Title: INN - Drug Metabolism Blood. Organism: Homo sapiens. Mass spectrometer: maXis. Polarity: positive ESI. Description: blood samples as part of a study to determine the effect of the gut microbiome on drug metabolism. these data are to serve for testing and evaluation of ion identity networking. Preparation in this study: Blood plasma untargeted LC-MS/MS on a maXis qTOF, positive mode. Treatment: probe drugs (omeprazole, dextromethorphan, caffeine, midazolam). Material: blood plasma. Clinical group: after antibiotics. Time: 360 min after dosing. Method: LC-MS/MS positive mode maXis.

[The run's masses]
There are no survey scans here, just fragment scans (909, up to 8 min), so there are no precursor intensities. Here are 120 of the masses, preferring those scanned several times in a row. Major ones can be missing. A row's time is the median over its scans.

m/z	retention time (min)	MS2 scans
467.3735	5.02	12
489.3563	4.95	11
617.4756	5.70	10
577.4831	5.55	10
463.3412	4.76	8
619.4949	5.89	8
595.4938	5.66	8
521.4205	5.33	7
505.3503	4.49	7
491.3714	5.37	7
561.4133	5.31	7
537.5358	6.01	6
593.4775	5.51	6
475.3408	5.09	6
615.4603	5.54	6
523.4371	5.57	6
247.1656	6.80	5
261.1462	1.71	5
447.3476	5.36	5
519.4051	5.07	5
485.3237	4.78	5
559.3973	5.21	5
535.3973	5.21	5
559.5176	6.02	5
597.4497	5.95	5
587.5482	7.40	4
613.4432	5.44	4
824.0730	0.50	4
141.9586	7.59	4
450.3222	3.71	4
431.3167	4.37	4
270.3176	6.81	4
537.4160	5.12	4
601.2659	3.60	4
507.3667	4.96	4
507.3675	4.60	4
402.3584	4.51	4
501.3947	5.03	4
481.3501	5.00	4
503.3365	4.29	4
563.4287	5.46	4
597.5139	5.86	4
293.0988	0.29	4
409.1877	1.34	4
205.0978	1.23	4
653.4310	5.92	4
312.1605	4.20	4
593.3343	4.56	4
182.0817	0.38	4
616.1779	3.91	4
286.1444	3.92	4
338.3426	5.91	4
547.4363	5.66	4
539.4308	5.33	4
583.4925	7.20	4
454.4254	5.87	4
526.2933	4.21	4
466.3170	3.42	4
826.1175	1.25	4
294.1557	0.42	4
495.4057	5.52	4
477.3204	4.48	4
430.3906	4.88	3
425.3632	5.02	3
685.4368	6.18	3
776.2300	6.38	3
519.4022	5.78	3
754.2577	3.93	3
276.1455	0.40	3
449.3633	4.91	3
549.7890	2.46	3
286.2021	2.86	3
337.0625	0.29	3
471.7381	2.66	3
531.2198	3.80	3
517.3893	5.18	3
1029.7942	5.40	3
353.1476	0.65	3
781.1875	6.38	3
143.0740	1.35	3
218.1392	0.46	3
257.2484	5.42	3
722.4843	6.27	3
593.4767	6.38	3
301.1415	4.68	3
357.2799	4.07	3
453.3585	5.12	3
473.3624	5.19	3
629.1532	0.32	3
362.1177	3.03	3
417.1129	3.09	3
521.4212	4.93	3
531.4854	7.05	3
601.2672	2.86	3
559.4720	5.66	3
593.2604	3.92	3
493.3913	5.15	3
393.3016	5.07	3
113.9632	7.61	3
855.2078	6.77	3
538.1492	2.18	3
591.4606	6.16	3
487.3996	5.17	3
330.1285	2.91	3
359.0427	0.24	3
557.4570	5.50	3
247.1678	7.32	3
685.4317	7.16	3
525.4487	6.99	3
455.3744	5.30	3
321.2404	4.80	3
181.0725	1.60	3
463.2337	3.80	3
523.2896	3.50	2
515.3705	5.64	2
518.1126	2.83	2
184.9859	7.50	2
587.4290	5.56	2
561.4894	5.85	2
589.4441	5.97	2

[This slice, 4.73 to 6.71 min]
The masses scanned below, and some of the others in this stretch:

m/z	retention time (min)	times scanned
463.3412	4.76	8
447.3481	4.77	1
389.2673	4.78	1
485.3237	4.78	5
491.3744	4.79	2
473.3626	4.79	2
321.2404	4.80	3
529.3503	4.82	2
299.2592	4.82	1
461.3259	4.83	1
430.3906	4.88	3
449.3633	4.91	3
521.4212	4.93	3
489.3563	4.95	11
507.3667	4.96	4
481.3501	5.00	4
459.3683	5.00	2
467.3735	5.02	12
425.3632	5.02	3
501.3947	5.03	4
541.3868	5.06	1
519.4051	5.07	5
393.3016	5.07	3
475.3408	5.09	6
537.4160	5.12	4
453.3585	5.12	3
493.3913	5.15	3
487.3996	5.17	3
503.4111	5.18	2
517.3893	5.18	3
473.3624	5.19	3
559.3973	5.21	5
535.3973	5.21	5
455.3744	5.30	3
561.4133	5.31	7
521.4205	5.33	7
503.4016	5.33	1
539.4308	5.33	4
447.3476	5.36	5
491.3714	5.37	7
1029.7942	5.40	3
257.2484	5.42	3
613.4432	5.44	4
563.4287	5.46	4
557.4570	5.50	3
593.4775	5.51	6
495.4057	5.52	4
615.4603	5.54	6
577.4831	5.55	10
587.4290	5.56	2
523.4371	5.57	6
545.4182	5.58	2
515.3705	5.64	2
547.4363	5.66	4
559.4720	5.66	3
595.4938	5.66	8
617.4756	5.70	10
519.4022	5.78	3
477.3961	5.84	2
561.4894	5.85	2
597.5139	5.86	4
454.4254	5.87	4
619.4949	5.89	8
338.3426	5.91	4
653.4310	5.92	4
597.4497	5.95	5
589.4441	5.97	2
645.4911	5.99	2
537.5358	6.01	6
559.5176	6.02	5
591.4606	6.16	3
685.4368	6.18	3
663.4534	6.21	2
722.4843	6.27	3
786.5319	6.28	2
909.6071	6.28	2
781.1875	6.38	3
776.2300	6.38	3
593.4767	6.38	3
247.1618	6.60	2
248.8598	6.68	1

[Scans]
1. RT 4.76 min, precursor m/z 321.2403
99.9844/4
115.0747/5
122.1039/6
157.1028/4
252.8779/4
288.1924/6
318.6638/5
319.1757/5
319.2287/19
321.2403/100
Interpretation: Composition C18H34NaO3+; not identified further. This ion alone may not settle the call.

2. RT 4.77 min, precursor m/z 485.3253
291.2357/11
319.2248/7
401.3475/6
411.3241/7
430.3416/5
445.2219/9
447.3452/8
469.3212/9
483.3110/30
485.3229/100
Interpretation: Composition C28H46NaO5+; not identified further. This ion alone may not settle the call.

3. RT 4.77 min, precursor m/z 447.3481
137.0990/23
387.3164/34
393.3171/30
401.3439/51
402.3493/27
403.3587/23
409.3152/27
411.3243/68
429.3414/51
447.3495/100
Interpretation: Composition C28H47O4+; not identified further.

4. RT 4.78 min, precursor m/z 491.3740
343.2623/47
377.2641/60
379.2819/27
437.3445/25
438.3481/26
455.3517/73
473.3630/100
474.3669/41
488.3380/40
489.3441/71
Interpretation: Composition C30H51O5+; not identified further.

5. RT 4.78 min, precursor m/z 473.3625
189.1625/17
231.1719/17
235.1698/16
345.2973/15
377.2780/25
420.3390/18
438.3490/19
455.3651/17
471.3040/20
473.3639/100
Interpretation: Ion formula probably C30H49O4+.

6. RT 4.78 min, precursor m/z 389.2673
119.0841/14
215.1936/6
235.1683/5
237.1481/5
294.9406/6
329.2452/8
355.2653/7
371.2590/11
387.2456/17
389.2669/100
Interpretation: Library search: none. No confident formula. Losses from the precursor: C2H4O2 to 329.2452.

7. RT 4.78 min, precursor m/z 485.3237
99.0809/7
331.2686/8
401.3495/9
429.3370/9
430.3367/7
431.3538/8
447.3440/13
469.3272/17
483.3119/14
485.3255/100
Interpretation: Composition C28H46NaO5+; not identified further. This ion alone may not settle the call.

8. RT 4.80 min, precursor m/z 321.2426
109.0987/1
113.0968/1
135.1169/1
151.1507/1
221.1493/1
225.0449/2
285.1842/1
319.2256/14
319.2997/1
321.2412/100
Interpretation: Ion C20H33O3+, likely [M+H]+ of C20H32O3; structure open.

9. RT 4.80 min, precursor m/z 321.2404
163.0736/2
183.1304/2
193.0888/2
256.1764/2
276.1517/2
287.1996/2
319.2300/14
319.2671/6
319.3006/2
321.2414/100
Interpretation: Composition C18H34NaO3+; not identified further. This ion alone may not settle the call.

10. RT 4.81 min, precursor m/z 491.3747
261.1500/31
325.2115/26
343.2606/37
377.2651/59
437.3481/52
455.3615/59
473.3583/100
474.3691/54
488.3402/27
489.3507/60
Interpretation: Ion formula probably C30H51O5+.

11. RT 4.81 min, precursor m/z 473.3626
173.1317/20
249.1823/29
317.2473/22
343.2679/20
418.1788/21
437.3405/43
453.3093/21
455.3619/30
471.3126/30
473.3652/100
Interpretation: Composition C30H49O4+; not identified further. Much of the strong signal is not assigned to this ion.

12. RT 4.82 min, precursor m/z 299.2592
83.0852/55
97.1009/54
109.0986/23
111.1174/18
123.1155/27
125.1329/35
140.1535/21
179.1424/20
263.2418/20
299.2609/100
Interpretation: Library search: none. Ranked ion formulas (unconfirmed): C18H35O3+, score 0.83. Under C18H35O3+: fragments: 125.1329 C9H17+, 111.1174 C8H15+, 97.1009 C7H13+, 83.0852 C6H11+.

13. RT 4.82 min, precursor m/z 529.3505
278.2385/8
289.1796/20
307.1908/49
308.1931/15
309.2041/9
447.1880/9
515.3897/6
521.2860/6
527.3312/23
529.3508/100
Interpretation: Ion formula probably C30H50NaO6+. Estimated probability 0.57.
Peaks:
- m/z 529.3508 C30H50NaO6+ (precursor)
- m/z 309.2041 C16H30NaO4+
- m/z 307.1908 C18H27O4+
- m/z 289.1796 C18H25O3+

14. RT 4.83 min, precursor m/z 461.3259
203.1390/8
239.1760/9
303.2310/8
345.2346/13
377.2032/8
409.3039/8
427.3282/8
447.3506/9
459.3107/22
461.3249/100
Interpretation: Ion formula probably C28H45O5+.

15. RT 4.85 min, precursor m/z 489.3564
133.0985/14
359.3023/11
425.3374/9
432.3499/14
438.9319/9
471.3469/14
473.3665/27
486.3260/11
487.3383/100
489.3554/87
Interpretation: Ion formula probably C30H49O5+. This scan alone may not settle the call.

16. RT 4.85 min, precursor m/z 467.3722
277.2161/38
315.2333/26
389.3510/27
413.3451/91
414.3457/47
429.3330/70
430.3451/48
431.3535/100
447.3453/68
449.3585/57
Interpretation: Ion formula probably C28H51O5+. This ion alone may not settle the call.

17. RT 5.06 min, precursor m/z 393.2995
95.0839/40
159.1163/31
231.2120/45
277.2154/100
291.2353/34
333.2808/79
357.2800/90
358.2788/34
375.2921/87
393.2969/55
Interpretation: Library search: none. No confident formula. Fragments with one fitting formula: 159.1163 C12H15+.

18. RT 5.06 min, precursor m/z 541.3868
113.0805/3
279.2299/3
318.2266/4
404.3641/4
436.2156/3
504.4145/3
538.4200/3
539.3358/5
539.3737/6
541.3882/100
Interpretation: Ion formula probably C32H54NaO5+. This ion alone may not settle the call.

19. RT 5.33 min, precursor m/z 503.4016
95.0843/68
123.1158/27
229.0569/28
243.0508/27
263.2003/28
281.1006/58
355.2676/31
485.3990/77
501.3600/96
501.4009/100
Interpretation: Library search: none. No confident formula.

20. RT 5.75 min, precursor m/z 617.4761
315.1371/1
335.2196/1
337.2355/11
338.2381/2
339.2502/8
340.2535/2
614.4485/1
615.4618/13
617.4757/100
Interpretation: Ion C36H66NaO6+, likely [M+Na]+ of C36H66O6; structure open. Estimated probability 0.84.
Peaks:
- m/z 617.4757 C36H66NaO6+ (precursor)
- m/z 339.2502 C18H36NaO4+
- m/z 335.2196 C18H32NaO4+

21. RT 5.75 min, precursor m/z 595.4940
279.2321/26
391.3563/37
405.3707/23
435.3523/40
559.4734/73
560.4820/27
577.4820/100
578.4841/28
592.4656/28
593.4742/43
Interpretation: Comes out with scan 20, and the two masses fit one molecule, C36H66O6, as [M+Na]+ there and [M+H]+ here. The ion is then C36H67O6+.
Peaks:
- m/z 577.4820 C36H65O5+
- m/z 560.4820 C36H64O4+•
- m/z 559.4734 C36H63O4+
- m/z 405.3707 C27H49O2+
- m/z 391.3563 C26H47O2+
- m/z 279.2321 C18H31O2+

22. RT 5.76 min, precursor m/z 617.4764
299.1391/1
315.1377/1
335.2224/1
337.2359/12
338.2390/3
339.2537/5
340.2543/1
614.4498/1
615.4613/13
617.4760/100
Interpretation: Ion C36H66NaO6+, likely [M+Na]+ of C36H66O6; structure open. Estimated probability 0.84.
Peaks:
- m/z 617.4760 C36H66NaO6+ (precursor)
- m/z 339.2537 C20H35O4+
- m/z 335.2224 C20H31O4+

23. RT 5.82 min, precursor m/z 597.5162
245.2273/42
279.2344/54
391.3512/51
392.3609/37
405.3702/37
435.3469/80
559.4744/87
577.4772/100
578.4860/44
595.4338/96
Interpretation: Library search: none. No confident formula.

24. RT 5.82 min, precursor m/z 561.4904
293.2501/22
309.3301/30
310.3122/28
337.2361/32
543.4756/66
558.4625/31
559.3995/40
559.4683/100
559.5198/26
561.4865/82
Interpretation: Ion formula probably C36H65O4+. This scan alone may not settle the call.

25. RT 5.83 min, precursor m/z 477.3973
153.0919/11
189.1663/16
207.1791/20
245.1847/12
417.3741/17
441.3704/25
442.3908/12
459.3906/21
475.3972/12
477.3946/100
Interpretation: Ion formula probably C30H53O4+. This scan alone may not settle the call.

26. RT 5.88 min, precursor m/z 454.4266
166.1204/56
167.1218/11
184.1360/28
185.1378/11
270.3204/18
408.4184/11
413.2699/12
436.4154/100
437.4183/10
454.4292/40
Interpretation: Composition C28H56NO3+; not identified further.

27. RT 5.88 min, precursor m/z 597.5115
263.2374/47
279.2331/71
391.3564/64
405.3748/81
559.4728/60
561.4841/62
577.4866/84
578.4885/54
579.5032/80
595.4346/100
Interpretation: Ion formula probably C36H69O6+. This scan alone may not settle the call.

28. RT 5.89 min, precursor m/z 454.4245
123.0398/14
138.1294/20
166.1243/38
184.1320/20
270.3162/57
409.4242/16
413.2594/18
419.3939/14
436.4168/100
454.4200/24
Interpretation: Composition C28H56NO3+; not identified further. This scan alone may not settle the call.

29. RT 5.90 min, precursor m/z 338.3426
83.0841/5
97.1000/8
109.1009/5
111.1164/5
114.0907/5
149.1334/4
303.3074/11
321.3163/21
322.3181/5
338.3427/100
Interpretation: Likely the lipid FA 22:1 amide (C22H43NO, [M+H]+). Estimated probability 0.77.
Peaks:
- m/z 338.3427 C22H44NO+ (precursor)
- m/z 321.3163 C22H41O+
- m/z 149.1334 C11H17+
- m/z 114.0907 C6H12NO+
- m/z 111.1164 C8H15+
- m/z 109.1009 C8H13+

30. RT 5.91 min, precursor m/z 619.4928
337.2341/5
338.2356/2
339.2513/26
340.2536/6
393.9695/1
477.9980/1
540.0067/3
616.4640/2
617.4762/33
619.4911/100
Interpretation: Ion formula probably C36H68NaO6+. This ion alone may not settle the call.

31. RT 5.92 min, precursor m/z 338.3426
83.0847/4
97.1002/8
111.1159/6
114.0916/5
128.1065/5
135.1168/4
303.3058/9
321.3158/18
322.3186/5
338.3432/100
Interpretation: Tentatively the lipid FA 22:1 amide (C22H43NO, [M+H]+). Estimated probability 0.51.
Peaks:
- m/z 338.3432 C22H44NO+ (precursor)
- m/z 321.3158 C22H41O+
- m/z 303.3058 C22H39+
- m/z 135.1168 C10H15+
- m/z 128.1065 C7H14NO+
- m/z 114.0916 C6H12NO+
- m/z 111.1159 C8H15+
- m/z 97.1002 C7H13+
- m/z 83.0847 C6H11+

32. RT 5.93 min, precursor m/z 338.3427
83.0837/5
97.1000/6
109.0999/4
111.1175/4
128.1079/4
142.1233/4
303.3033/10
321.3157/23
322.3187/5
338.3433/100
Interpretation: Tentatively the lipid FA 22:1 amide (C22H43NO, [M+H]+). Estimated probability 0.50.
Peaks:
- m/z 338.3433 C22H44NO+ (precursor)
- m/z 321.3157 C22H41O+
- m/z 303.3033 C22H39+
- m/z 142.1233 C8H16NO+
- m/z 128.1079 C7H14NO+
- m/z 111.1175 C8H15+

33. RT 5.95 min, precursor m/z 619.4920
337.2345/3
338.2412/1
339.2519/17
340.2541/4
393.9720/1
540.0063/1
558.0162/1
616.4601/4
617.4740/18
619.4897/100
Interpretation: Ion formula probably C36H68NaO6+. This ion alone may not settle the call.

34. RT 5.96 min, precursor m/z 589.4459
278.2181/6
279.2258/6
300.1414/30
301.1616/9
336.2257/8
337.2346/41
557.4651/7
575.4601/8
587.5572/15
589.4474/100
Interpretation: Ion formula probably C34H62NaO6+. This ion alone may not settle the call.

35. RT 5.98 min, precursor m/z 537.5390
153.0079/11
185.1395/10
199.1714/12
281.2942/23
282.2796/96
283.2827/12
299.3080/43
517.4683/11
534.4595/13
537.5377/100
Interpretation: Tentatively N-[2-(hexadecanoylamino)ethyl]hexadecanamide, CCCCCCCCCCCCCCCC(=O)NCCNC(=O)CCCCCCCCCCCCCCC or a related isomer (C34H68N2O2, [M+H]+). This scan alone may not settle the call. Estimated probability 0.63.
Peaks:
- m/z 537.5377 C34H69N2O2+ (precursor)
- m/z 282.2796 C18H36NO+
- m/z 281.2942 C18H37N2+

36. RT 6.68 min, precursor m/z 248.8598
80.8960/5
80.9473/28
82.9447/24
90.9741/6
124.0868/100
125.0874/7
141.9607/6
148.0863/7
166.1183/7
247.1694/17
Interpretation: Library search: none. No confident formula.

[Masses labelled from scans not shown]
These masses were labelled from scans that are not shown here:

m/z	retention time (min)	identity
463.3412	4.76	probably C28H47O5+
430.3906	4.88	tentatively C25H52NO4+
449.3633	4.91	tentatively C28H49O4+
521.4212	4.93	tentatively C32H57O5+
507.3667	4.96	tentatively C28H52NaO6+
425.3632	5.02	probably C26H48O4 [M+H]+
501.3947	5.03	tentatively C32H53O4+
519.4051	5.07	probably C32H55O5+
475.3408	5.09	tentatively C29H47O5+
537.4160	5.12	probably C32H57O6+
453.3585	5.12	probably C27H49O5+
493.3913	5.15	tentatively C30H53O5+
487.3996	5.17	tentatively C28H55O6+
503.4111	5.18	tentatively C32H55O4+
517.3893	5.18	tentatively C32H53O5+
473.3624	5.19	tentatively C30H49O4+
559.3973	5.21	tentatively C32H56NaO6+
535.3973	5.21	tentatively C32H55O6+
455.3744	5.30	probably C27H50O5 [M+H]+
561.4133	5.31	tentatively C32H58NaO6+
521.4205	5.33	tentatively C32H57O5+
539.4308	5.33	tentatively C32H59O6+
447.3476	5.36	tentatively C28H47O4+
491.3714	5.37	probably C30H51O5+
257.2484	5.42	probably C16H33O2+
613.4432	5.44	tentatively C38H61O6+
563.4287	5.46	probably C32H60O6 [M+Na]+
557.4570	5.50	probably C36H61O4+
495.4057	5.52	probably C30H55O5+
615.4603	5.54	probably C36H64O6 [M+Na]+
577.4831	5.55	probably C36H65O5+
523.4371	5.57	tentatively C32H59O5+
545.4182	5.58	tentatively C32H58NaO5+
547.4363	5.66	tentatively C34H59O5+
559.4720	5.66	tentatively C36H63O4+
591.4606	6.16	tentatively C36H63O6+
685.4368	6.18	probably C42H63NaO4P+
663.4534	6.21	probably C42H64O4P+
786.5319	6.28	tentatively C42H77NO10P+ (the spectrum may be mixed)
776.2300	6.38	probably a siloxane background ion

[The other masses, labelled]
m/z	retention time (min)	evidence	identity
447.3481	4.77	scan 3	probably C28H47O4+
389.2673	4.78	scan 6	unlabelled
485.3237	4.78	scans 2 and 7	probably C28H46NaO5+
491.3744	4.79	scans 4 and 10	probably C30H51O5+
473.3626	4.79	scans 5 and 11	tentatively C30H49O4+
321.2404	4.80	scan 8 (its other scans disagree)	probably C20H32O3 [M+H]+
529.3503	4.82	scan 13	tentatively C30H50NaO6+
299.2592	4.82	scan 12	unlabelled
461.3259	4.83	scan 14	tentatively C28H45O5+
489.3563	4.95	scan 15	tentatively C30H49O5+
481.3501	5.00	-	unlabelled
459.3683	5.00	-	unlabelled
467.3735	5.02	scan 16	tentatively C28H51O5+
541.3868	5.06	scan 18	tentatively C32H54NaO5+
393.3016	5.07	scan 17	unlabelled
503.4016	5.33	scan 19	unlabelled
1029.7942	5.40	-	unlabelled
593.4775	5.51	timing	probably [M+H]+ of the molecule that gives 615.4603 (C36H64O6)
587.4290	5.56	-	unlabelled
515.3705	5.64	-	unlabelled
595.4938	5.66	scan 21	probably C36H66O6 [M+H]+
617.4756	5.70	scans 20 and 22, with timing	probably [M+Na]+ of the molecule that gives 595.4938 (C36H66O6)
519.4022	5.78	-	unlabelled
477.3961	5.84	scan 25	tentatively C30H53O4+
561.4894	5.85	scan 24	tentatively C36H65O4+
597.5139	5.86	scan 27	tentatively C36H69O6+
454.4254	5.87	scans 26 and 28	probably C28H56NO3+
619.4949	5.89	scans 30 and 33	tentatively C36H68NaO6+
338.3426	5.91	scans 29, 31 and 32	likely FA 22:1 amide, C22H43NO [M+H]+, usually a lab contaminant
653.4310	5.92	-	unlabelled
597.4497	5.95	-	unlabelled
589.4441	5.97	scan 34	tentatively C34H62NaO6+
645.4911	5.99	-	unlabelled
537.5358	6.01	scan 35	tentatively N-[2-(hexadecanoylamino)ethyl]hexadecanamide or an isomer, C34H68N2O2 [M+H]+, usually a lab contaminant
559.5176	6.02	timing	probably [M+Na]+ of the molecule that gives 537.5358 (tentatively N-[2-(hexadecanoylamino)ethyl]hexadecanamide or an isomer), usually a lab contaminant
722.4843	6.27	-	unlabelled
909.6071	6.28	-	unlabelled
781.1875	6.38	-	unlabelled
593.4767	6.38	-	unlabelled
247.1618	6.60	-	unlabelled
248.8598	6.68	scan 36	unlabelled

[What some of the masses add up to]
- At 5.54 min, 2 masses probably come from one molecule, C36H64O6: 615.4603 [M+Na]+ and 593.4775 [M+H]+.
- At 5.66 min, 2 masses probably come from one molecule, C36H66O6: 595.4938 [M+H]+ and 617.4756 [M+Na]+.
- At 6.01 min, 2 masses probably come from one molecule, tentatively N-[2-(hexadecanoylamino)ethyl]hexadecanamide or an isomer (C34H68N2O2), usually a lab contaminant: 537.5358 [M+H]+ and 559.5176 [M+Na]+.